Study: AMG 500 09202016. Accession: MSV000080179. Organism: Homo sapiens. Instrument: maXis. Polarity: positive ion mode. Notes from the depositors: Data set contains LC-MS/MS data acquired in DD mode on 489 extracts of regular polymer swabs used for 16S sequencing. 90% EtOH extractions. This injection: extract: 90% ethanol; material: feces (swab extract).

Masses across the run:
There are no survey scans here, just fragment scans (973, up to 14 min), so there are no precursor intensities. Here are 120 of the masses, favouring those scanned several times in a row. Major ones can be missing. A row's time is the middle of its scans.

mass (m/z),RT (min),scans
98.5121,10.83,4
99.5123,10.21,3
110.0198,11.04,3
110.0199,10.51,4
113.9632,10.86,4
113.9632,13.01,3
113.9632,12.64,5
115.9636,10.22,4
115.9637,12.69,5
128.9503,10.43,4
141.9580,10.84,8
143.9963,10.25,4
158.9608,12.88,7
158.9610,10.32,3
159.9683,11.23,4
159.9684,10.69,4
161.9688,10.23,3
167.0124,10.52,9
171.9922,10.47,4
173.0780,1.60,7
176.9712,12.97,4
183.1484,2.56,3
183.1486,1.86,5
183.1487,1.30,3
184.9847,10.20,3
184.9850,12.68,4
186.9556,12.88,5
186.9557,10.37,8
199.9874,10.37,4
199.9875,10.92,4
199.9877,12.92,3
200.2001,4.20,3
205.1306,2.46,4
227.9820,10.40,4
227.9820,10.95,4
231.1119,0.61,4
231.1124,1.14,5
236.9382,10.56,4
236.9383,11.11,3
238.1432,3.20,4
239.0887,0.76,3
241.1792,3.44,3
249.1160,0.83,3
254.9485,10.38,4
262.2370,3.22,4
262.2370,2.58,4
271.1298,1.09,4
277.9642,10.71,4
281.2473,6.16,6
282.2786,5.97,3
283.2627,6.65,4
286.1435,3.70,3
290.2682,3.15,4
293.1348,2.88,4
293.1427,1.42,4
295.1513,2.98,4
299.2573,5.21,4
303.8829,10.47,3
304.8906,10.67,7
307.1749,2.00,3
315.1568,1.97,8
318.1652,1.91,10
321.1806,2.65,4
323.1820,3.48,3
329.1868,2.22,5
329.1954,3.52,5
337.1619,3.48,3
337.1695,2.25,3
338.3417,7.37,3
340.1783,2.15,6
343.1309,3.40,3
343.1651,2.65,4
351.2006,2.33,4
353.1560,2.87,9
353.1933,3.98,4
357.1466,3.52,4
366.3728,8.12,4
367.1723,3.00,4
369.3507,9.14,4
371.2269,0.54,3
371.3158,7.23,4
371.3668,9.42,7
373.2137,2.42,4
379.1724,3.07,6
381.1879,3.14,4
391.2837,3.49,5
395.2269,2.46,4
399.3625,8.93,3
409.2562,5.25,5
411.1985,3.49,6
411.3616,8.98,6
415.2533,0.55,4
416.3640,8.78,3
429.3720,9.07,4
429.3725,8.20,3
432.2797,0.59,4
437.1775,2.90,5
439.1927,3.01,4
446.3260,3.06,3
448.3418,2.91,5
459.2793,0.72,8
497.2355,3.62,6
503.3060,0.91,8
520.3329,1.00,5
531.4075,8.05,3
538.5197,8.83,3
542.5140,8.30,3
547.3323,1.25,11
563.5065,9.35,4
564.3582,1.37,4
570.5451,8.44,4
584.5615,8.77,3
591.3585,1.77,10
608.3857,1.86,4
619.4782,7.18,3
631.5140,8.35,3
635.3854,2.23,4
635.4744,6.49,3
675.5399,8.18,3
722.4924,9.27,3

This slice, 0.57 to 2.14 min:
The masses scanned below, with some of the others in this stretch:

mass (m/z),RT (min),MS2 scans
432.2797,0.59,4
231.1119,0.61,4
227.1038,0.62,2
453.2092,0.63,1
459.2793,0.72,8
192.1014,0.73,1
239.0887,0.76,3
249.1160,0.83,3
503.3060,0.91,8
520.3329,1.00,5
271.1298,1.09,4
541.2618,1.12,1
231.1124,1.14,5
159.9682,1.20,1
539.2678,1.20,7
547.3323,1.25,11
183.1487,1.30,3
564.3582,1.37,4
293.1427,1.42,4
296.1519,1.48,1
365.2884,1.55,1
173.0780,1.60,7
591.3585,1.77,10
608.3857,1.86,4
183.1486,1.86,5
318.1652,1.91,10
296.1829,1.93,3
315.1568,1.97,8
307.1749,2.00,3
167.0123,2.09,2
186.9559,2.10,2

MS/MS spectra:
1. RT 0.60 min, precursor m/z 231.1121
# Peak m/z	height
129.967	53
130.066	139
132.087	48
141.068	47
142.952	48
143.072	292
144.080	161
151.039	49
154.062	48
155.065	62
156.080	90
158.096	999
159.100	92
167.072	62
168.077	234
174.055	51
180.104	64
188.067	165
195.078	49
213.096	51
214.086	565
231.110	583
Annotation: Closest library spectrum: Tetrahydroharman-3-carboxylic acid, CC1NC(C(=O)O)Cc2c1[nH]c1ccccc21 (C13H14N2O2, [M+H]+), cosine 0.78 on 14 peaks; too weak to name it. Candidate ion formulas, none certain: C13H15N2O2+, score 0.92. The first would be C13H14N2O2 as [M+H]+. Under C13H15N2O2+: fragments: 214.086 C13H12NO2+, 174.055 C10H8NO2+, 158.096 C11H12N+. Neutral losses: NH3 to 214.086.

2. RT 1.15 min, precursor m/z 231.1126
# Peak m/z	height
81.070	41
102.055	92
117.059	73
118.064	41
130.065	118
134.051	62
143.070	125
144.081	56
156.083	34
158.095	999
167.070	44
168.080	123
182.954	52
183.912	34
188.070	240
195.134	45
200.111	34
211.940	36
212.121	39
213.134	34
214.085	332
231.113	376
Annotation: Ion formula C13H15N2O2+; adduct and structure open.

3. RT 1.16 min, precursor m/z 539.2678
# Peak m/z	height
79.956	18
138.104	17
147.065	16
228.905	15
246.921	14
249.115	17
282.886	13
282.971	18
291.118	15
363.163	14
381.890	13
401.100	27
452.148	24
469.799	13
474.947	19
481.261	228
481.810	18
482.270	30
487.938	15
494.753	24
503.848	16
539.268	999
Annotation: Candidate ion formulas, none certain: C28H43O8S+, score 0.08. By mass alone: 147.065 C6H11O4+.

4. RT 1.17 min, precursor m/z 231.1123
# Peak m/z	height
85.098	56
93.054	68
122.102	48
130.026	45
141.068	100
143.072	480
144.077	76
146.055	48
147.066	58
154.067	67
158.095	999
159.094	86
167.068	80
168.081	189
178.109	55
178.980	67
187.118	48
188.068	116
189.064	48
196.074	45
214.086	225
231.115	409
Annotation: [M+H]+ of C13H14N2O2; best candidate, uncertain: Tetrahydroharman-3-carboxylic acid, CC1NC(C(=O)O)Cc2c1[nH]c1ccccc21. Class: Harmala alkaloids. A better scan would help confirm this.
Ranked candidates for C13H14N2O2 [M+H]+:
Tetrahydroharman-3-carboxylic acid, CC1NC(C(=O)O)Cc2c1[nH]c1ccccc21, p=0.70
not listed, p=0.30
Peak assignments:
m/z 143.072 C10H9N+•
m/z 158.095 C11H12N+ (loss of C2H3NO2)
m/z 168.081 C12H10N+ (loss of CH5NO2)
m/z 214.086 C13H12NO2+ (loss of NH3)
m/z 231.115 precursor

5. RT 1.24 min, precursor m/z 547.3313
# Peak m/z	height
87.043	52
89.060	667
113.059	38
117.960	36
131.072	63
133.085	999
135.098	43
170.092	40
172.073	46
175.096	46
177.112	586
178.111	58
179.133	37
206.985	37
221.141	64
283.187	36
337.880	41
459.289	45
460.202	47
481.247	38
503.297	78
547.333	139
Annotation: Ion formula C24H51O13+; adduct and structure open. A better scan would help confirm this.
Peak assignments:
m/z 87.043 C4H7O2+
m/z 89.060 C4H9O2+
m/z 175.096 C8H15O4+
m/z 177.112 C8H17O4+
m/z 547.333 precursor

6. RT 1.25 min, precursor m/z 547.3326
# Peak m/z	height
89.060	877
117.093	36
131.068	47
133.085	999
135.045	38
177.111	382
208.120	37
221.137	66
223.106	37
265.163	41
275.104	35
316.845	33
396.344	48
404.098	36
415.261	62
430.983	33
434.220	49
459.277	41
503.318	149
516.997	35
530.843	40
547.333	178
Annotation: Ion formula C24H51O13+; adduct and structure open. A better scan would help confirm this.
Peak assignments:
m/z 89.060 C4H9O2+
m/z 177.111 C8H17O4+
m/z 547.333 precursor

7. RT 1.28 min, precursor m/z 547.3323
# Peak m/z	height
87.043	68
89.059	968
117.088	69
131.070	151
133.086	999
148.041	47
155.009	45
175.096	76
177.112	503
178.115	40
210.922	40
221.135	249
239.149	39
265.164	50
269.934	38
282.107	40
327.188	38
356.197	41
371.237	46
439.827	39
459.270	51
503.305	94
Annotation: [M+H]+ of C24H50O13; best candidate, uncertain: dodecaethylene glycol, OCCOCCOCCOCCOCCOCCOCCOCCOCCOCCOCCOCCO. Class: Organooxygen compounds.
Ranked candidates for C24H50O13 [M+H]+:
dodecaethylene glycol, OCCOCCOCCOCCOCCOCCOCCOCCOCCOCCOCCOCCO, p=0.68
not listed, p=0.32
Peak assignments:
m/z 87.043 C4H7O2+
m/z 89.059 C4H9O2+
m/z 131.070 C6H11O3+
m/z 133.086 C6H13O3+
m/z 175.096 C8H15O4+
m/z 177.112 C8H17O4+
m/z 265.164 C12H25O6+
m/z 503.305 C22H47O12+ (loss of C2H4O)

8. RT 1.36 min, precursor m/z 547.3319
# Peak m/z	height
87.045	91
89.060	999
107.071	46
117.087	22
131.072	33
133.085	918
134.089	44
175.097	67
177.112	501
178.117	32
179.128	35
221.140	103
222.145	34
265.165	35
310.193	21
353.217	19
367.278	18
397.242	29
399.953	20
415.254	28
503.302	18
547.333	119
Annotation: [M+H]+ of C24H50O13; best candidate, uncertain: dodecaethylene glycol, OCCOCCOCCOCCOCCOCCOCCOCCOCCOCCOCCOCCO. Class: Organooxygen compounds.
Ranked candidates for C24H50O13 [M+H]+:
dodecaethylene glycol, OCCOCCOCCOCCOCCOCCOCCOCCOCCOCCOCCOCCO, p=0.69
not listed, p=0.31
Peak assignments:
m/z 87.045 C4H7O2+
m/z 89.060 C4H9O2+
m/z 107.071 C4H11O3+
m/z 133.085 C6H13O3+
m/z 175.097 C8H15O4+
m/z 177.112 C8H17O4+
m/z 547.333 precursor

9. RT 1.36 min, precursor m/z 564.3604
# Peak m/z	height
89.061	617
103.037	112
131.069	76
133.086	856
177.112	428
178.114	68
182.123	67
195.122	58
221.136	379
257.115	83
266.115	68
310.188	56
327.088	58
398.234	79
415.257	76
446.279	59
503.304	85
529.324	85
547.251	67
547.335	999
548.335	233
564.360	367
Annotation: Ion formula C24H54NO13+; adduct and structure open. A better scan would help confirm this.

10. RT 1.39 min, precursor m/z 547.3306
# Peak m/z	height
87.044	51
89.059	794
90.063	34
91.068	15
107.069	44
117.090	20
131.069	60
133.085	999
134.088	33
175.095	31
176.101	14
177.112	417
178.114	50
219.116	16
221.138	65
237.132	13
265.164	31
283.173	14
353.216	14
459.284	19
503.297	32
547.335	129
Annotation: [M+H]+ of C24H50O13; best candidate, uncertain: dodecaethylene glycol, OCCOCCOCCOCCOCCOCCOCCOCCOCCOCCOCCOCCO.
Ranked candidates for C24H50O13 [M+H]+:
dodecaethylene glycol, OCCOCCOCCOCCOCCOCCOCCOCCOCCOCCOCCOCCO, p=0.70
not listed, p=0.30
Peak assignments:
m/z 87.044 C4H7O2+
m/z 89.059 C4H9O2+
m/z 107.069 C4H11O3+
m/z 131.069 C6H11O3+
m/z 133.085 C6H13O3+
m/z 177.112 C8H17O4+
m/z 221.138 C10H21O5+
m/z 547.335 precursor

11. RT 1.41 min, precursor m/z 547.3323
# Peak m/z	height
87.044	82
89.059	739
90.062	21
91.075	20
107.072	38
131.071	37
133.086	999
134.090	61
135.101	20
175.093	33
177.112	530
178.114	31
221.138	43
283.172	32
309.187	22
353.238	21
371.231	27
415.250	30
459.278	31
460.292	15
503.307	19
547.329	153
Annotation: [M+H]+ of C24H50O13; best candidate, uncertain: dodecaethylene glycol, OCCOCCOCCOCCOCCOCCOCCOCCOCCOCCOCCOCCO.
Ranked candidates for C24H50O13 [M+H]+:
dodecaethylene glycol, OCCOCCOCCOCCOCCOCCOCCOCCOCCOCCOCCOCCO, p=0.70
not listed, p=0.30
Peak assignments:
m/z 87.044 C4H7O2+
m/z 89.059 C4H9O2+
m/z 133.086 C6H13O3+
m/z 177.112 C8H17O4+
m/z 221.138 C10H21O5+
m/z 547.329 precursor

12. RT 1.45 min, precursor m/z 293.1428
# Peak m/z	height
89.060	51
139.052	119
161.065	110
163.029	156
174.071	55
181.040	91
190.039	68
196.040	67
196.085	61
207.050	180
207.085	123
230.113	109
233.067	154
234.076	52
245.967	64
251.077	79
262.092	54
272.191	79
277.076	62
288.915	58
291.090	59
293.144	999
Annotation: By mass alone: 89.060 C4H9O2+. Commonly read as 89.060 (polyethylene glycol unit), though other structures fit.

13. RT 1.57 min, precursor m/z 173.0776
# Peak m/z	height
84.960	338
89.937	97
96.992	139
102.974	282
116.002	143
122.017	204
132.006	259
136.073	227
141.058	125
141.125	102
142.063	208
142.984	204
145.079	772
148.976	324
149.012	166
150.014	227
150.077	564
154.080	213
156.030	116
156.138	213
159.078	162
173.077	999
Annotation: No annotation.

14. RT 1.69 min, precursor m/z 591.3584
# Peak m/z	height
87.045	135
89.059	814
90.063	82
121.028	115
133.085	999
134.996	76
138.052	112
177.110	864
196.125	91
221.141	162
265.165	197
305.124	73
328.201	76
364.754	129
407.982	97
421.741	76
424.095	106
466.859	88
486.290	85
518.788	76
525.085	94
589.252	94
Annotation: Likely HO-PEG13-OH, OCCOCCOCCOCCOCCOCCOCCOCCOCCOCCOCCOCCOCCO (C26H54O14, [M+H]+). Class: Organooxygen compounds.
Ranked candidates for C26H54O14 [M+H]+:
HO-PEG13-OH, OCCOCCOCCOCCOCCOCCOCCOCCOCCOCCOCCOCCOCCO, p=0.85
not listed, p=0.15
Peak assignments:
m/z 89.059 C4H9O2+
m/z 121.028 C7H5O2+
m/z 133.085 C6H13O3+
m/z 265.165 C12H25O6+
m/z 305.124 C13H21O8+

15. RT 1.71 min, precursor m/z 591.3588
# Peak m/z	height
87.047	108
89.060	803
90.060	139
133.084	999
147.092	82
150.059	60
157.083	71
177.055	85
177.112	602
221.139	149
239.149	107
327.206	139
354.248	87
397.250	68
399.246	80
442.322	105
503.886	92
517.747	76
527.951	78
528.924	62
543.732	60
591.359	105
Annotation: Ion formula C26H55O14+; adduct and structure open. A better scan would help confirm this.
Peak assignments:
m/z 89.060 C4H9O2+
m/z 177.112 C8H17O4+
m/z 221.139 C10H21O5+
m/z 239.149 C10H23O6+
m/z 591.359 precursor

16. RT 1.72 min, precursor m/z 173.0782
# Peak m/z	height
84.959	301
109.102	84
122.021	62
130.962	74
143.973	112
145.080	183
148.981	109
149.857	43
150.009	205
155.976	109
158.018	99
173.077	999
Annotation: Best ion formula, uncertain: C6H14NaO4+. This ion alone may not settle the call.

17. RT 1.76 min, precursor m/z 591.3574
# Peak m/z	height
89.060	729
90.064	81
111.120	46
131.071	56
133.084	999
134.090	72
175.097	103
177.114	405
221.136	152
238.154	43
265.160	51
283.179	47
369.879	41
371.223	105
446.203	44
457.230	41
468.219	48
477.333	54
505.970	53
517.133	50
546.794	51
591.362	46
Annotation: Ion formula C26H55O14+; adduct and structure open. A better scan would help confirm this. Much of the strong signal is not assigned to this ion.

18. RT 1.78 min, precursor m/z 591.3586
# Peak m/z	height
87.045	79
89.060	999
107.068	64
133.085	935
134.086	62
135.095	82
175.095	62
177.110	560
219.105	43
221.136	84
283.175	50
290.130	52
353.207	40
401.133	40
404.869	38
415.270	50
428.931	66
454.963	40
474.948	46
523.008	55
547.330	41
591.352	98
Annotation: Likely HO-PEG13-OH, OCCOCCOCCOCCOCCOCCOCCOCCOCCOCCOCCOCCOCCO (C26H54O14, [M+H]+). A better scan would help confirm this.
Ranked candidates for C26H54O14 [M+H]+:
HO-PEG13-OH, OCCOCCOCCOCCOCCOCCOCCOCCOCCOCCOCCOCCOCCO, p=0.78
not listed, p=0.22
Peak assignments:
m/z 89.060 C4H9O2+
m/z 133.085 C6H13O3+
m/z 283.175 C12H27O7+
m/z 547.330 C24H51O13+ (loss of C2H4O)
m/z 591.352 precursor

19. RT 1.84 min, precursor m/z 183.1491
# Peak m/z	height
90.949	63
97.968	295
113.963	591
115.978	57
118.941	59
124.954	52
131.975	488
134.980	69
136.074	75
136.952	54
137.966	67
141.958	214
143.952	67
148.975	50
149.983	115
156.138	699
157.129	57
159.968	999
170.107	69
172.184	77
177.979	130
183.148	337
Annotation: C10H19N2O+; most likely C10H18N2O as [M+H]+. No structure assigned. Much of the strong signal is not assigned to this ion.

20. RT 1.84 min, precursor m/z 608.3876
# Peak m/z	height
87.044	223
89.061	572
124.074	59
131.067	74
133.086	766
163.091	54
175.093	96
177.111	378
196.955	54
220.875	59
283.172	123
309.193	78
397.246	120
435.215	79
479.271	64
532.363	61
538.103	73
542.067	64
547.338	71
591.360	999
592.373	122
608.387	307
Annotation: Neutral losses: NH3 to 591.360. By mass alone: 133.086 C6H13O3+, 87.044 C4H7O2+. Commonly read as 133.086 (polyethylene glycol unit), though other structures fit.

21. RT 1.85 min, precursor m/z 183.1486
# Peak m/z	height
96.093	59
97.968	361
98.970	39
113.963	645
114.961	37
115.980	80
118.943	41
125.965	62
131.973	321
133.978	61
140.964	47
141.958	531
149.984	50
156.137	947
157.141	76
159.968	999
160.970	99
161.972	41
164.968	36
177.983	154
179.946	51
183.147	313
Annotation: Ion formula C10H19N2O+; adduct and structure open. A better scan would help confirm this. Much of the strong signal is not assigned to this ion.

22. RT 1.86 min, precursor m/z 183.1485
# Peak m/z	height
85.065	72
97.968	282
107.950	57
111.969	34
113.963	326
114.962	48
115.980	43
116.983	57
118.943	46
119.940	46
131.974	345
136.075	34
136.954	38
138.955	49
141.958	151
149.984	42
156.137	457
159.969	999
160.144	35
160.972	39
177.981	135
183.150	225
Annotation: C10H19N2O+; most likely C10H18N2O as [M+H]+. No structure assigned. Much of the strong signal is not assigned to this ion.

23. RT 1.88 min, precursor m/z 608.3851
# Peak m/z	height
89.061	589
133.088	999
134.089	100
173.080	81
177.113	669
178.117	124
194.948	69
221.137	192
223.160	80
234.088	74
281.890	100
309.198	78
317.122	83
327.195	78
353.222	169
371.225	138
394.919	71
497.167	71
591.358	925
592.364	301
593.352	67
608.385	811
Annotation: Ion formula C26H58NO14+; adduct and structure open. A better scan would help confirm this.

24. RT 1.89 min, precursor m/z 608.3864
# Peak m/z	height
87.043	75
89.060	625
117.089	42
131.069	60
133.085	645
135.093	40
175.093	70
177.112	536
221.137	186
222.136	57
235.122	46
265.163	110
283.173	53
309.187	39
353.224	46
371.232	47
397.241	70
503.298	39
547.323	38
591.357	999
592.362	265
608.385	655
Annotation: Likely HO-PEG13-OH, OCCOCCOCCOCCOCCOCCOCCOCCOCCOCCOCCOCCOCCO (C26H54O14, [M+NH4]+). A better scan would help confirm this.
Ranked candidates for C26H54O14 [M+NH4]+:
HO-PEG13-OH, OCCOCCOCCOCCOCCOCCOCCOCCOCCOCCOCCOCCOCCO, p=0.88
not listed, p=0.12
Peak assignments:
m/z 89.060 C4H9O2+
m/z 131.069 C6H11O3+
m/z 133.085 C6H13O3+
m/z 177.112 C8H17O4+
m/z 591.357 C26H55O14+ (loss of NH3)
m/z 608.385 precursor

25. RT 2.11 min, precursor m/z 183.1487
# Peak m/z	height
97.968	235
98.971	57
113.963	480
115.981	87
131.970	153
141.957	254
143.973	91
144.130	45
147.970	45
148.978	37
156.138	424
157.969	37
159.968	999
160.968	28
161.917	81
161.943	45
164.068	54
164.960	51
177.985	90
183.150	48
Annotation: C10H19N2O+; most likely C10H18N2O as [M+H]+. No structure assigned. Much of the strong signal is not assigned to this ion.

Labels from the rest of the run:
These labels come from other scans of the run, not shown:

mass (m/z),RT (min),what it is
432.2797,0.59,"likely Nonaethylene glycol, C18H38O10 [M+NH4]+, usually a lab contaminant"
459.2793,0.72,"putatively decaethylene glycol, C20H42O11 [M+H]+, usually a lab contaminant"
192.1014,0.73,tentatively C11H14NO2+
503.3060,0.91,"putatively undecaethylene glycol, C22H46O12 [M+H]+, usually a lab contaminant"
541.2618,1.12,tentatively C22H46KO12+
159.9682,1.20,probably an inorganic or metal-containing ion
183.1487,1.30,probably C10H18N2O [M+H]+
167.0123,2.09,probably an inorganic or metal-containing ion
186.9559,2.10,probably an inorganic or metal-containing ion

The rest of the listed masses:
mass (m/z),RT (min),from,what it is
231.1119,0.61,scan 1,not assigned
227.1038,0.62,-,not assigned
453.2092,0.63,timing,"probably [M+K]+ of the molecule that gives 432.2797 (likely Nonaethylene glycol), usually a lab contaminant"
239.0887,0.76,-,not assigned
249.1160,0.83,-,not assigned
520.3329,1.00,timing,"probably [M+NH4]+ of the molecule that gives 503.3060 (putatively undecaethylene glycol), usually a lab contaminant"
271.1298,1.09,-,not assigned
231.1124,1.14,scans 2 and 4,"tentatively Tetrahydroharman-3-carboxylic acid, C13H14N2O2 [M+H]+"
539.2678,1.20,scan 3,not assigned
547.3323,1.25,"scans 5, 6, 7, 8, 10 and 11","tentatively dodecaethylene glycol, C24H50O13 [M+H]+, usually a lab contaminant"
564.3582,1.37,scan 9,probably C24H54NO13+
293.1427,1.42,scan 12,not assigned
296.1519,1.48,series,"probably an ethoxylated polymer, one of a series with steps of C2H4O"
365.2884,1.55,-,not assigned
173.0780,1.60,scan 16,tentatively C6H14NaO4+
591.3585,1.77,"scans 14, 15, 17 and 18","likely HO-PEG13-OH, C26H54O14 [M+H]+, usually a lab contaminant"
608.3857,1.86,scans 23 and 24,"likely HO-PEG13-OH, C26H54O14 [M+NH4]+, usually a lab contaminant"
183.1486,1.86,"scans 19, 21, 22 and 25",probably C10H18N2O [M+H]+ (the spectrum may be mixed)
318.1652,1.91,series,"probably an ethoxylated polymer, one of a series with steps of C2H4O"
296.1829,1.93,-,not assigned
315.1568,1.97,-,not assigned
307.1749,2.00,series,"probably an ethoxylated polymer, one of a series with steps of C2H4O"

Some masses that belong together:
- At 0.59 min, 2 masses probably come from one molecule, likely Nonaethylene glycol (C18H38O10), usually a lab contaminant: 432.2797 [M+NH4]+ and 453.2092 [M+K]+.
- At 0.91 min, 2 masses probably come from one molecule, putatively undecaethylene glycol (C22H46O12), usually a lab contaminant: 503.3060 [M+H]+ and 520.3329 [M+NH4]+.